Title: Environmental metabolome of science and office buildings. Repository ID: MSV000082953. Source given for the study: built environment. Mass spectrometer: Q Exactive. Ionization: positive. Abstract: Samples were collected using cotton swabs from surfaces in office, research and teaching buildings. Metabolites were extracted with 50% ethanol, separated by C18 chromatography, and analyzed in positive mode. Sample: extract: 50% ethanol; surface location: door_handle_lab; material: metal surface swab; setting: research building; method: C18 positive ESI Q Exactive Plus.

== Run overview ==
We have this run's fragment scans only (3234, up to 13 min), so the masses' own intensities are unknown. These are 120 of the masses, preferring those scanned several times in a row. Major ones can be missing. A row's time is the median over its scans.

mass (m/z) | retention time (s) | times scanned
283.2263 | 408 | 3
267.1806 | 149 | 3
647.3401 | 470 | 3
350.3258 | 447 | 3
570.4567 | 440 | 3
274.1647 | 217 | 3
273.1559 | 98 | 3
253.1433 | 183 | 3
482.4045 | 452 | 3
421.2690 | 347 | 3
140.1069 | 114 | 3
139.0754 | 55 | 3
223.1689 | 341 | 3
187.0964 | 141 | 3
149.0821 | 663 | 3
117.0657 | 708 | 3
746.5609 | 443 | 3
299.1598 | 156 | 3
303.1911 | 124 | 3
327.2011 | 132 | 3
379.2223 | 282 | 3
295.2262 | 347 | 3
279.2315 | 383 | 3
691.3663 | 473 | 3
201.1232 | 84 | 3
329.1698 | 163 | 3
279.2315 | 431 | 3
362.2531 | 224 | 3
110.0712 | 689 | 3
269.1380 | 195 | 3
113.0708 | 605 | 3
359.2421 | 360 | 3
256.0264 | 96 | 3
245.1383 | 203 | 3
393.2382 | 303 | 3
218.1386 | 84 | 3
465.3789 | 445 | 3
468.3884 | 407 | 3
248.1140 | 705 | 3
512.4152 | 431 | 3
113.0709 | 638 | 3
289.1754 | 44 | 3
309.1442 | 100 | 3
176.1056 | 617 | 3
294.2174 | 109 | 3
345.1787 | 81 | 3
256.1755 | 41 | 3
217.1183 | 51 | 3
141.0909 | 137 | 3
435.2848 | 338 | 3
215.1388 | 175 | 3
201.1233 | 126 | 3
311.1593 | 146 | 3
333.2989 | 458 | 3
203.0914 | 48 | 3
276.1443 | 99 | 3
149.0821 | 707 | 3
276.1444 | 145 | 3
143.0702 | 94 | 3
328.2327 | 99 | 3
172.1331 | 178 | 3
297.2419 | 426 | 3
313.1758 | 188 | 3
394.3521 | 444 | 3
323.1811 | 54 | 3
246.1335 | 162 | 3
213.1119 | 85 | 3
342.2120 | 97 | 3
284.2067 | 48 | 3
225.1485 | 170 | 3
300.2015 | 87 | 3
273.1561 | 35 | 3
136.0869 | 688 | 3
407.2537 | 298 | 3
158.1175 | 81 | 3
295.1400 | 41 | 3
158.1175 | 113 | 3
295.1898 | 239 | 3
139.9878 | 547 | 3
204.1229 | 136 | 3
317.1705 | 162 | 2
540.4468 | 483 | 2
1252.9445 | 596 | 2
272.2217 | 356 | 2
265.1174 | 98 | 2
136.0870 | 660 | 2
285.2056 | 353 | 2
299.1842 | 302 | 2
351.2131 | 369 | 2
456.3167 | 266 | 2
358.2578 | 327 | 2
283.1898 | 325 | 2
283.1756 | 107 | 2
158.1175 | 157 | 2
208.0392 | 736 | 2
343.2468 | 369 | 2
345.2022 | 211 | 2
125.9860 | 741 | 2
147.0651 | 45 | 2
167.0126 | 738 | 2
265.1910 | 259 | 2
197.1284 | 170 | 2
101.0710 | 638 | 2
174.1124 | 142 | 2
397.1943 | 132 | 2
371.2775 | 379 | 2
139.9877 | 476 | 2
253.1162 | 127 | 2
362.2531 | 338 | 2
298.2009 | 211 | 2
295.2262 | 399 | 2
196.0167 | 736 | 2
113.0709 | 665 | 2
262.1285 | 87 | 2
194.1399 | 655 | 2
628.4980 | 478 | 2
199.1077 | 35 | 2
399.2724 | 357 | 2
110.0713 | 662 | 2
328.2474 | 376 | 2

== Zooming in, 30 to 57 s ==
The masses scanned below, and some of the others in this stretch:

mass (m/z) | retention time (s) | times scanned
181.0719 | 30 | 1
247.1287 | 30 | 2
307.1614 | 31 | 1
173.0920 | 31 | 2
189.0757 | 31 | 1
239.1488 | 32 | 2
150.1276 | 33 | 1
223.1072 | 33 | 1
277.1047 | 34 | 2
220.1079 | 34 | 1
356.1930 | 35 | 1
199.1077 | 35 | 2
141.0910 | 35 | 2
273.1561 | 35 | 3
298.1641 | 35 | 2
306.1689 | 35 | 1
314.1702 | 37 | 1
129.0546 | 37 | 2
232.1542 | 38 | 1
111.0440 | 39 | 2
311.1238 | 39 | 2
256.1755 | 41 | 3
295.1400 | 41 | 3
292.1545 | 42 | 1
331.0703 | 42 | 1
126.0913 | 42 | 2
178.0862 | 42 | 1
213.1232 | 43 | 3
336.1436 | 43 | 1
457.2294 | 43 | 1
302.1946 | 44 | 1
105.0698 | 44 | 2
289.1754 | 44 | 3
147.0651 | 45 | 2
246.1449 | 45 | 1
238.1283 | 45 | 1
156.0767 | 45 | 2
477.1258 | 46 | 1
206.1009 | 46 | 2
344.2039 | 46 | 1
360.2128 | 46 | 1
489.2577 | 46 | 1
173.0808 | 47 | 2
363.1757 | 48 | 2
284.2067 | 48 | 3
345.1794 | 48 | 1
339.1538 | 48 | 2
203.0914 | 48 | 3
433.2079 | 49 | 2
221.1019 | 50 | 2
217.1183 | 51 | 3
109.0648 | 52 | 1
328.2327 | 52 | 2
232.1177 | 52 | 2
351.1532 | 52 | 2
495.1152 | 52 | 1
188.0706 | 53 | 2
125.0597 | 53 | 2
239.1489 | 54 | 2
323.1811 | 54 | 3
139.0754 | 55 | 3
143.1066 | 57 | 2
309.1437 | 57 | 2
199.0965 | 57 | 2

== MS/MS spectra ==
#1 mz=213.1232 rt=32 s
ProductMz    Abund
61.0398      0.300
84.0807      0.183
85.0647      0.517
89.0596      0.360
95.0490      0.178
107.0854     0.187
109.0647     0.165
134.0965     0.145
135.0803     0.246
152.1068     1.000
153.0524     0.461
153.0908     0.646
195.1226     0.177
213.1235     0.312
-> The ion is C10H17N2O3+.
Fragment ions:
- 213.1235: C10H17N2O3+ precursor
- 153.0908: C9H13O2+ (loss of CH4N2O)
- 152.1068: C9H14NO+ (loss of CH3NO2)
- 135.0803: C9H11O+ (loss of CH6N2O2)
- 134.0965: C9H12N+ (loss of CH5NO3)
- 109.0647: C7H9O+ (loss of C3H8N2O2)
- 107.0854: C8H11+ (loss of C2H6N2O3)
- 95.0490: C6H7O+ (loss of C4H10N2O2)
- 89.0596: C4H9O2+ (loss of C6H8N2O)
- 85.0647: C5H9O+ (loss of C5H8N2O2)
- 84.0807: C5H10N+ (loss of C5H7NO3)

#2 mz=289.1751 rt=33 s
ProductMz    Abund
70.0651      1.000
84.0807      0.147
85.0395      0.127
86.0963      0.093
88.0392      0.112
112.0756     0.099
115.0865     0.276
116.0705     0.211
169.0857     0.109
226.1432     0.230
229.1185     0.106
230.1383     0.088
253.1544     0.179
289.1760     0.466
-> Likely formula C13H24N2O5 ([M+H]+, ion C13H25N2O5+). Class: Carboxylic acids and derivatives.
Fragment ions:
- 289.1760: C13H25N2O5+ precursor
- 253.1544: C13H21N2O3+ (loss of 2 H2O)
- 230.1383: C11H20NO4+ (loss of C2H5NO)
- 229.1185: C10H17N2O4+ (loss of C3H8O)
- 226.1432: C12H20NO3+ (loss of CH5NO2)
- 169.0857: C9H13O3+ (loss of C4H12N2O2)
- 116.0705: C5H10NO2+ (loss of C8H15NO3)
- 115.0865: C5H11N2O+ (loss of C8H14O4)
- 112.0756: C6H10NO+ (loss of C7H15NO4)
- 88.0392: C3H6NO2+
- 86.0963: C5H12N+
- 85.0395: C3H5N2O+
- 84.0807: C5H10N+
- 70.0651: C4H8N+
Ranked candidates for C13H24N2O5 [M+H]+:
- 8-[(4-amino-1-carboxybutyl)amino]-8-oxooctanoic acid, NCCCC(NC(=O)CCCCCCC(=O)O)C(=O)O (in silico) (0.12)
- not listed (0.88)

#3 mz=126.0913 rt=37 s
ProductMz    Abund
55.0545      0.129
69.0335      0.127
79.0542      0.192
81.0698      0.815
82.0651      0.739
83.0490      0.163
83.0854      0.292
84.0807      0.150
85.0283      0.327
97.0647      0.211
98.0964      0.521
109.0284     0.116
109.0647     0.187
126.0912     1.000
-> The ion is C7H12NO+.
Fragment ions:
- 126.0912: C7H12NO+ precursor
- 109.0647: C7H9O+ (loss of NH3)
- 98.0964: C6H12N+ (loss of CO)
- 97.0647: C6H9O+ (loss of CH3N)
- 84.0807: C5H10N+ (loss of C2H2O)
- 83.0854: C6H11+ (loss of HNCO)
- 83.0490: C5H7O+ (loss of C2H5N)
- 82.0651: C5H8N+ (loss of C2H4O)
- 81.0698: C6H9+ (loss of CH3NO)
- 79.0542: C6H7+ (loss of CH5NO)
- 69.0335: C4H5O+ (loss of C3H7N)
- 55.0545: C4H7+ (loss of C3H5NO)

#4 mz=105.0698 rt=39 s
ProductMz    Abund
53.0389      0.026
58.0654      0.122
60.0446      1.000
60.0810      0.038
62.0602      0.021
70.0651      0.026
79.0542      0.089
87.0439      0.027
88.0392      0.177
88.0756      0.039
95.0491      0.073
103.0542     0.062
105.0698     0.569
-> Tentative composition C8H9+. This scan alone may not settle the call. Much of the strong signal is not assigned to this ion.

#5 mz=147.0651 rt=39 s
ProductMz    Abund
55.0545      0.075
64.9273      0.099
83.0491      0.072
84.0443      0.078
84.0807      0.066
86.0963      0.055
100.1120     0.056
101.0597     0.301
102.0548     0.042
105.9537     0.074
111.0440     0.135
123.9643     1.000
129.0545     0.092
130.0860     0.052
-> The ion is C6H11O4+. Much of the strong signal is not assigned to this ion.

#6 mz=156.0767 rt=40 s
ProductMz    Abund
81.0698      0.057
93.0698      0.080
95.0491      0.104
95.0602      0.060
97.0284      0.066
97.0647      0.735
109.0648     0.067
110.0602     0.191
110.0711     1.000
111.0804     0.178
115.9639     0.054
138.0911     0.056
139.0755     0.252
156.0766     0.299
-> [M+H]+ of C6H9N3O2, probably histidine, NC(Cc1c[nH]cn1)C(=O)O.

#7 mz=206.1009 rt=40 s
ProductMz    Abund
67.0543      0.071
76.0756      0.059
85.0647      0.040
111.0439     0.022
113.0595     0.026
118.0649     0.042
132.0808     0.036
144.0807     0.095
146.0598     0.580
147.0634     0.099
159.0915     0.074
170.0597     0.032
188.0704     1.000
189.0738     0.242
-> Small ions: 144.0807 C10H10N+, 76.0756 C3H10NO+, 67.0543 C5H7+.

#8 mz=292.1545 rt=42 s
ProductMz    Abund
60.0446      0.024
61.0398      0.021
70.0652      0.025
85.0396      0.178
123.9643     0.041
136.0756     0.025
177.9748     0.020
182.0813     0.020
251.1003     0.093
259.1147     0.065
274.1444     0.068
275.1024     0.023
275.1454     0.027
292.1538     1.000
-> Tentative composition C16H22NO4+. This scan alone may not settle the call.

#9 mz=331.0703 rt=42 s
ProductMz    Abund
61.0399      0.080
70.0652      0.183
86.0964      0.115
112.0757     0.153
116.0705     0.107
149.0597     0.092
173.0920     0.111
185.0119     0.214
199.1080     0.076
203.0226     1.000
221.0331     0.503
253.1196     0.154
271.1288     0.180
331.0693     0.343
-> Ranked ion formulas (unconfirmed): C11H15N4O6S+ 0.53. The first would be C11H14N4O6S as [M+H]+. Assuming C11H15N4O6S+: assigned ions: 221.0331 C5H9N4O4S+, 203.0226 C5H7N4O3S+, 199.1080 C9H15N2O3+, 173.0920 C7H13N2O3+, 149.0597 C9H9O2+, 116.0705 C5H10NO2+, 112.0757 C6H10NO+, 86.0964 C5H12N+, 70.0652 C4H8N+. Losses from the precursor: C6H10O4 to 185.0119.

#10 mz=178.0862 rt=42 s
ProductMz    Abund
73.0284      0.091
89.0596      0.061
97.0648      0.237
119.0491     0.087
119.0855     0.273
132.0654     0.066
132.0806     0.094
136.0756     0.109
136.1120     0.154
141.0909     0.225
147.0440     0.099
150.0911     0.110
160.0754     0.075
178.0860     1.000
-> The ion is C10H12NO2+.
Fragment ions:
- 178.0860: C10H12NO2+ precursor
- 160.0754: C10H10NO+ (loss of H2O)
- 150.0911: C9H12NO+ (loss of CO)
- 147.0440: C9H7O2+ (loss of CH5N)
- 136.0756: C8H10NO+ (loss of C2H2O)
- 132.0806: C9H10N+ (loss of CH2O2)
- 119.0855: C9H11+ (loss of CHNO2)
- 119.0491: C8H7O+ (loss of C2H5NO)
- 97.0648: C6H9O+ (loss of C4H3NO)
- 73.0284: C3H5O2+ (loss of C7H7N)

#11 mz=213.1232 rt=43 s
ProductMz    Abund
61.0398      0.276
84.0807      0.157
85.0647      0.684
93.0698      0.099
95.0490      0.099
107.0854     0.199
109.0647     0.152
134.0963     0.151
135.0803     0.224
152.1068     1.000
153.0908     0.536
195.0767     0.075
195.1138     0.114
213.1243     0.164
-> The ion is C10H17N2O3+.
Fragment ions:
- 213.1243: C10H17N2O3+ precursor
- 153.0908: C9H13O2+ (loss of CH4N2O)
- 152.1068: C9H14NO+ (loss of CH3NO2)
- 135.0803: C9H11O+ (loss of CH6N2O2)
- 134.0963: C9H12N+ (loss of CH5NO3)
- 109.0647: C7H9O+ (loss of C3H8N2O2)
- 107.0854: C8H11+ (loss of C2H6N2O3)
- 95.0490: C6H7O+ (loss of C4H10N2O2)
- 93.0698: C7H9+ (loss of C3H8N2O3)
- 85.0647: C5H9O+ (loss of C5H8N2O2)
- 84.0807: C5H10N+ (loss of C5H7NO3)

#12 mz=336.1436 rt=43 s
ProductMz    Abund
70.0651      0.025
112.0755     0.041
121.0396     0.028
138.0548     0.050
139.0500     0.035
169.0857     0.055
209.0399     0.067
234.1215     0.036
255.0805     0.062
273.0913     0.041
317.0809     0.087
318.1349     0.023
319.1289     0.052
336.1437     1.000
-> Small ions: 139.0500 C6H7N2O2+, 138.0548 C7H8NO2+, 112.0755 C6H10NO+, 70.0651 C4H8N+. Possible markers: 70.0651 (proline immonium).

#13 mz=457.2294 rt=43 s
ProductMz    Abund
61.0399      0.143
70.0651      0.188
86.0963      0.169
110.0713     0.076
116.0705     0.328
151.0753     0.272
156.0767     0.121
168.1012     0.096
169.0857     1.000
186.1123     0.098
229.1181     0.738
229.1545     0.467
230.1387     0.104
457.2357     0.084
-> Tentative composition C20H33N4O8+. Another ion of the same compound would help confirm this.
Fragment ions:
- 230.1387: C11H20NO4+
- 229.1545: C11H21N2O3+
- 229.1181: C10H17N2O4+
- 186.1123: C9H16NO3+
- 169.0857: C9H13O3+
- 168.1012: C9H14NO2+
- 156.0767: C6H10N3O2+
- 151.0753: C9H11O2+
- 116.0705: C5H10NO2+
- 110.0713: C5H8N3+
- 86.0963: C5H12N+
- 70.0651: C4H8N+

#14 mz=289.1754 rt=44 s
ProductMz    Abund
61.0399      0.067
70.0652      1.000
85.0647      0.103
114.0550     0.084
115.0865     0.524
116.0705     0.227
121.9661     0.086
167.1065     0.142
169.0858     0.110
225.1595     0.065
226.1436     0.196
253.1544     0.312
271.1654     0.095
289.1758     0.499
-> Likely formula C13H24N2O5 ([M+H]+, ion C13H25N2O5+). Class: Carboxylic acids and derivatives.
Fragment ions:
- 289.1758: C13H25N2O5+ precursor
- 271.1654: C13H23N2O4+ (loss of H2O)
- 253.1544: C13H21N2O3+ (loss of 2 H2O)
- 226.1436: C12H20NO3+ (loss of CH5NO2)
- 225.1595: C12H21N2O2+ (loss of CH2O2 + H2O)
- 169.0858: C9H13O3+ (loss of C4H12N2O2)
- 167.1065: C10H15O2+ (loss of C3H10N2O3)
- 116.0705: C5H10NO2+ (loss of C8H15NO3)
- 115.0865: C5H11N2O+ (loss of C8H14O4)
- 114.0550: C5H8NO2+ (loss of C8H17NO3)
- 85.0647: C5H9O+
- 70.0652: C4H8N+
Ranked candidates for C13H24N2O5 [M+H]+:
- 8-[(4-amino-1-carboxybutyl)amino]-8-oxooctanoic acid, NCCCC(NC(=O)CCCCCCC(=O)O)C(=O)O (in silico) (0.12)
- not listed (0.88)

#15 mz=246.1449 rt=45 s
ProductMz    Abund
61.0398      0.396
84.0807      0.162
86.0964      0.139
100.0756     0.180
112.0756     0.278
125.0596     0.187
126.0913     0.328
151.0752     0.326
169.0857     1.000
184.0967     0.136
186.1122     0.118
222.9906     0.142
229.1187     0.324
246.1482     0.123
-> The ion is C10H20N3O4+.
Fragment ions:
- 229.1187: C10H17N2O4+ (loss of NH3)
- 186.1122: C9H16NO3+ (loss of CH4N2O)
- 184.0967: C9H14NO3+ (loss of CH6N2O)
- 169.0857: C9H13O3+ (loss of CH7N3O)
- 151.0752: C9H11O2+
- 126.0913: C7H12NO+ (loss of C3H8N2O3)
- 125.0596: C7H9O2+ (loss of C3H11N3O2)
- 112.0756: C6H10NO+ (loss of C4H10N2O3)
- 100.0756: C5H10NO+ (loss of C5H10N2O3)
- 86.0964: C5H12N+ (loss of C5H8N2O4)
- 84.0807: C5H10N+ (loss of C5H10N2O4)

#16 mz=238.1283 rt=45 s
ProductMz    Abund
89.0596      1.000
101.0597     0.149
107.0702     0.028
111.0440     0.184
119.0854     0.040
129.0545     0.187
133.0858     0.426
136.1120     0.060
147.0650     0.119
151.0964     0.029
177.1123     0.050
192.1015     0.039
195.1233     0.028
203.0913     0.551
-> The ion is C9H20NO6+.
Fragment ions:
- 203.0913: C9H15O5+ (loss of H2O + NH3)
- 177.1123: C8H17O4+ (loss of CH3NO2)
- 147.0650: C6H11O4+ (loss of C3H9NO2)
- 133.0858: C6H13O3+ (loss of C3H7NO3)
- 129.0545: C6H9O3+
- 111.0440: C6H7O2+
- 101.0597: C5H9O2+ (loss of C4H11NO4)
- 89.0596: C4H9O2+ (loss of C5H11NO4)

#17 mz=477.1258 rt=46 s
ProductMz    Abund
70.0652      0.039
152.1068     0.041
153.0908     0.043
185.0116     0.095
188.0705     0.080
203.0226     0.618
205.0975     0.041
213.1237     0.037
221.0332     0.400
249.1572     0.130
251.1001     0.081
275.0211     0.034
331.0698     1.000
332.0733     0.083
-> Reads as metal adduct ion.

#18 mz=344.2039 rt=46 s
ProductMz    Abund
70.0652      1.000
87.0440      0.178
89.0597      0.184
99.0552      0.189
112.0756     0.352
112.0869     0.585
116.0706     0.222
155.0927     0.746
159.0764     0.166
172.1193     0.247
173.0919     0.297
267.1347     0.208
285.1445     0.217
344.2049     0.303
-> Small ions: 172.1193 C6H14N5O+, 155.0927 C6H11N4O+, 116.0706 C5H10NO2+, 112.0869 C5H10N3+, 112.0756 C6H10NO+, 99.0552 C4H7N2O+, 89.0597 C4H9O2+, 87.0440 C4H7O2+, 70.0652 C4H8N+. Possible markers: 89.0597 (polyethylene glycol unit), 70.0652 (proline immonium).

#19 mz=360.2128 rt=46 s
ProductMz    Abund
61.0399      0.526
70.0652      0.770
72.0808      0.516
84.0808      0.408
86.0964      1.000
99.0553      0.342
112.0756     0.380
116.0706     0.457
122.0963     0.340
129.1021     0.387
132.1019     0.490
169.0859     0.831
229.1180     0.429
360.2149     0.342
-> Tentative composition C16H30N3O6+.
Fragment ions:
- 360.2149: C16H30N3O6+ precursor
- 229.1180: C10H17N2O4+ (loss of C6H13NO2)
- 169.0859: C9H13O3+ (loss of C7H17N3O3)
- 132.1019: C6H14NO2+
- 129.1021: C6H13N2O+
- 122.0963: C8H12N+
- 116.0706: C5H10NO2+
- 112.0756: C6H10NO+
- 99.0553: C4H7N2O+
- 86.0964: C5H12N+
- 84.0808: C5H10N+
- 72.0808: C4H10N+
- 70.0652: C4H8N+

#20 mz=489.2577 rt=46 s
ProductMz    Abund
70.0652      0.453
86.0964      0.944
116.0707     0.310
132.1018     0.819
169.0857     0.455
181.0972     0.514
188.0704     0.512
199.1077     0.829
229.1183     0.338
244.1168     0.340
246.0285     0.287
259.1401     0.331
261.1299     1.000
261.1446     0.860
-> Small ions: 132.1018 C6H14NO2+, 116.0707 C5H10NO2+, 86.0964 C5H12N+, 70.0652 C4H8N+. Possible markers: 86.0964 (leucine or isoleucine immonium), 70.0652 (proline immonium).

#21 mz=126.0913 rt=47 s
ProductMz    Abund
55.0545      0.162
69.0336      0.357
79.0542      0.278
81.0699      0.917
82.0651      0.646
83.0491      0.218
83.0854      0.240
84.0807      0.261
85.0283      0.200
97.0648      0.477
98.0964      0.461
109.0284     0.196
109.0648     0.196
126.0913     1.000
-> The ion is C7H12NO+.
Fragment ions:
- 126.0913: C7H12NO+ precursor
- 109.0648: C7H9O+ (loss of NH3)
- 98.0964: C6H12N+ (loss of CO)
- 97.0648: C6H9O+ (loss of CH3N)
- 84.0807: C5H10N+ (loss of C2H2O)
- 83.0854: C6H11+ (loss of HNCO)
- 83.0491: C5H7O+ (loss of C2H5N)
- 82.0651: C5H8N+ (loss of C2H4O)
- 81.0699: C6H9+ (loss of CH3NO)
- 79.0542: C6H7+ (loss of CH5NO)
- 69.0336: C4H5O+ (loss of C3H7N)
- 55.0545: C4H7+ (loss of C3H5NO)

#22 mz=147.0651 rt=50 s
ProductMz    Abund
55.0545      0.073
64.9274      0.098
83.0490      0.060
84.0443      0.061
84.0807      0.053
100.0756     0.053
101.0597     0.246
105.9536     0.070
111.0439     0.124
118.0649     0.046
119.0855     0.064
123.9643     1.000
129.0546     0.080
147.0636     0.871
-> The ion is C6H11O4+.

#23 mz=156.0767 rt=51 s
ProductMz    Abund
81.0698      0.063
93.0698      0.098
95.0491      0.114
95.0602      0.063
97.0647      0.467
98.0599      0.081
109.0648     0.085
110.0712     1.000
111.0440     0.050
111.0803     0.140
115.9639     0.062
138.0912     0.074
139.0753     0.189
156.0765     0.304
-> [M+H]+ of C6H9N3O2, probably histidine, NC(Cc1c[nH]cn1)C(=O)O. Class: Carboxylic acids and derivatives.
Fragment ions:
- 156.0765: C6H10N3O2+ precursor
- 110.0712: C5H8N3+ histidine immonium
- 98.0599: C5H8NO+ (loss of CH2N2O)
- 95.0602: C5H7N2+ (loss of CH3NO2)
Ranked candidates for C6H9N3O2 [M+H]+:
- histidine, NC(Cc1c[nH]cn1)C(=O)O (0.76)
- 2-(2-amino-1H-imidazol-5-yl)propanoic acid, CC(C(=O)O)c1cnc(N)[nH]1 (0.04)
- not listed (0.20)

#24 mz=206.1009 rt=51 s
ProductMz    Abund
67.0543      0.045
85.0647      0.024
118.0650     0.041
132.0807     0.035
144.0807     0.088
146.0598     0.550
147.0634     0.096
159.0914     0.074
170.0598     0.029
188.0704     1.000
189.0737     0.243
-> [M+H]+ of C11H12N2O2, probably Tryptophan, NC(Cc1c[nH]c2ccccc12)C(=O)O. Class: Indoles and derivatives. The selected precursor is its M+1 isotope peak.

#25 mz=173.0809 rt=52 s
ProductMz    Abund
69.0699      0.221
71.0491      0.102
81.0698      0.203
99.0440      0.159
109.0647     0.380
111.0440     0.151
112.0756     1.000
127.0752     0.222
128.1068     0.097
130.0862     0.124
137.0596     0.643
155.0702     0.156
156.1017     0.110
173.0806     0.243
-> The ion is C8H13O4+.
Fragment ions:
- 173.0806: C8H13O4+ precursor
- 155.0702: C8H11O3+ (loss of H2O)
- 137.0596: C8H9O2+ (loss of 2 H2O)
- 127.0752: C7H11O2+ (loss of CH2O2)
- 111.0440: C6H7O2+ (loss of C2H6O2)
- 109.0647: C7H9O+ (loss of CH2O2 + H2O)
- 99.0440: C5H7O2+ (loss of C3H6O2)
- 81.0698: C6H9+ (loss of C2H4O4)
- 71.0491: C4H7O+ (loss of C4H6O3)
- 69.0699: C5H9+ (loss of C3H4O4)

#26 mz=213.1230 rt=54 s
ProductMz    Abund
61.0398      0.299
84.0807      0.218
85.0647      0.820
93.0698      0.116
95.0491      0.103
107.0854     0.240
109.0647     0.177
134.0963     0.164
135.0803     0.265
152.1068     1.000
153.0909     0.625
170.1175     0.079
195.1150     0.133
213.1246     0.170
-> The ion is C10H17N2O3+.
Fragment ions:
- 213.1246: C10H17N2O3+ precursor
- 170.1175: C9H16NO2+ (loss of HNCO)
- 153.0909: C9H13O2+ (loss of CH4N2O)
- 152.1068: C9H14NO+ (loss of CH3NO2)
- 135.0803: C9H11O+ (loss of CH6N2O2)
- 134.0963: C9H12N+ (loss of CH5NO3)
- 109.0647: C7H9O+ (loss of C3H8N2O2)
- 107.0854: C8H11+ (loss of C2H6N2O3)
- 95.0491: C6H7O+ (loss of C4H10N2O2)
- 93.0698: C7H9+ (loss of C3H8N2O3)
- 85.0647: C5H9O+ (loss of C5H8N2O2)
- 84.0807: C5H10N+ (loss of C5H7NO3)

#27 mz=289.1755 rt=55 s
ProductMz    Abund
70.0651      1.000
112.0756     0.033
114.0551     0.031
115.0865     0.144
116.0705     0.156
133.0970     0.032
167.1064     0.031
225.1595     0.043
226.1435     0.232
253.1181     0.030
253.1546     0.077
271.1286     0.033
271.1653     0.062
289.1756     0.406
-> Likely formula C13H24N2O5 ([M+H]+, ion C13H25N2O5+). Class: Carboxylic acids and derivatives.
Fragment ions:
- 289.1756: C13H25N2O5+ precursor
- 271.1653: C13H23N2O4+ (loss of H2O)
- 253.1546: C13H21N2O3+ (loss of 2 H2O)
- 226.1435: C12H20NO3+ (loss of CH5NO2)
- 225.1595: C12H21N2O2+ (loss of CH2O2 + H2O)
- 116.0705: C5H10NO2+ (loss of C8H15NO3)
- 115.0865: C5H11N2O+ (loss of C8H14O4)
- 70.0651: C4H8N+
Ranked candidates for C13H24N2O5 [M+H]+:
- 8-[(4-amino-1-carboxybutyl)amino]-8-oxooctanoic acid, NCCCC(NC(=O)CCCCCCC(=O)O)C(=O)O (in silico) (0.12)
- not listed (0.88)

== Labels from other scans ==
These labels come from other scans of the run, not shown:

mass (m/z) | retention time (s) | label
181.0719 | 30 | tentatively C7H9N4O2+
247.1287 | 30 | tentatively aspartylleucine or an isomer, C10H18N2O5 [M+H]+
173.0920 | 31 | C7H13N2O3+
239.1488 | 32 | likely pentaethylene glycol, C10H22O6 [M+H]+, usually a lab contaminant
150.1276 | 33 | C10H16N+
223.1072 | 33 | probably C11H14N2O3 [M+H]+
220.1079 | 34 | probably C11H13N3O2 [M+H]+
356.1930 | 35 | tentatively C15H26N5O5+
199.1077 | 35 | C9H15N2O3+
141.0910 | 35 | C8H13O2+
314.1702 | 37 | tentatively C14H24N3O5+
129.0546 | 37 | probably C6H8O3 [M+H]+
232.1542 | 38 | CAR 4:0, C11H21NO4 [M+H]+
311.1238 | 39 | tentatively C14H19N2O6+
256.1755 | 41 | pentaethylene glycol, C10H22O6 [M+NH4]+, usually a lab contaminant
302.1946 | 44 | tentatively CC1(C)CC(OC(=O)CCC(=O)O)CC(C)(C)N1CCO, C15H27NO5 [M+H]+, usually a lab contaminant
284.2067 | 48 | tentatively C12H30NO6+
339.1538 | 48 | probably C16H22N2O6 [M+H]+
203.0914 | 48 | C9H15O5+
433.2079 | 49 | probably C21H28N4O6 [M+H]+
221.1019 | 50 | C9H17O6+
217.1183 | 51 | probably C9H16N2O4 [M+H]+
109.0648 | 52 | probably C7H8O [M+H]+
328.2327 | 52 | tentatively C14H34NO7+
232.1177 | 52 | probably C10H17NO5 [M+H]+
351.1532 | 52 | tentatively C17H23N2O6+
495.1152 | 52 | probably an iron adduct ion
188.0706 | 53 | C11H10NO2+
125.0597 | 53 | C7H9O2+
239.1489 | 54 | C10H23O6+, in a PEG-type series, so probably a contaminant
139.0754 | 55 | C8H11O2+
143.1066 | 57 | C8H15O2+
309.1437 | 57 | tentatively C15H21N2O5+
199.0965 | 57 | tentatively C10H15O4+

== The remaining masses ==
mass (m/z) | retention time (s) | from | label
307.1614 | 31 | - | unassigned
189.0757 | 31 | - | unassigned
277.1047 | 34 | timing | probably [M+K]+ of the molecule that gives 239.1488 (likely pentaethylene glycol), usually a lab contaminant
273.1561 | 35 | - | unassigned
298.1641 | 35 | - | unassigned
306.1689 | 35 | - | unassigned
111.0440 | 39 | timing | probably [M+H-H2O]+ of the molecule that gives 129.0546 (C6H8O3)
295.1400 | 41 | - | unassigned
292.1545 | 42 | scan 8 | tentatively C16H22NO4+
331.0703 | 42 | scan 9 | unassigned
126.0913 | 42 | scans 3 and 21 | C7H12NO+
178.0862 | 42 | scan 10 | C10H12NO2+
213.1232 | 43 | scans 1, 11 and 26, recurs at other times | C10H17N2O3+ (perhaps background, or a peak's tail)
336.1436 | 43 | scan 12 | unassigned
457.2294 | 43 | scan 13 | tentatively C20H33N4O8+
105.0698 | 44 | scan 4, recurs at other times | tentatively C8H9+ (the spectrum may be mixed) (perhaps background, or a peak's tail)
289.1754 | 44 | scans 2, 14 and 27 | probably C13H24N2O5 [M+H]+
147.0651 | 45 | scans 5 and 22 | probably C6H11O4+ (the spectrum may be mixed)
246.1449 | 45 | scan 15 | C10H20N3O4+
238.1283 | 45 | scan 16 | C9H20NO6+
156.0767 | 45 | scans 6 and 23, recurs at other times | likely histidine, C6H9N3O2 [M+H]+ (perhaps background, or a peak's tail)
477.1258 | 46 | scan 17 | probably a metal adduct ion
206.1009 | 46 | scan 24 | perhaps an isotope peak of C11H13N2O2+
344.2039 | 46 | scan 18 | unassigned
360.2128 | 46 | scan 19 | tentatively C16H30N3O6+
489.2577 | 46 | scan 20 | unassigned
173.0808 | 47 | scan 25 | C8H13O4+
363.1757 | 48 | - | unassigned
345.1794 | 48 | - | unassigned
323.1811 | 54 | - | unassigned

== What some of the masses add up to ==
- At 32 s, 2 masses probably come from one molecule, likely pentaethylene glycol (C10H22O6), usually a lab contaminant: 239.1488 [M+H]+ and 277.1047 [M+K]+.
- At 37 s, 2 masses probably come from one molecule, C6H8O3: 129.0546 [M+H]+ and 111.0440 [M+H-H2O]+.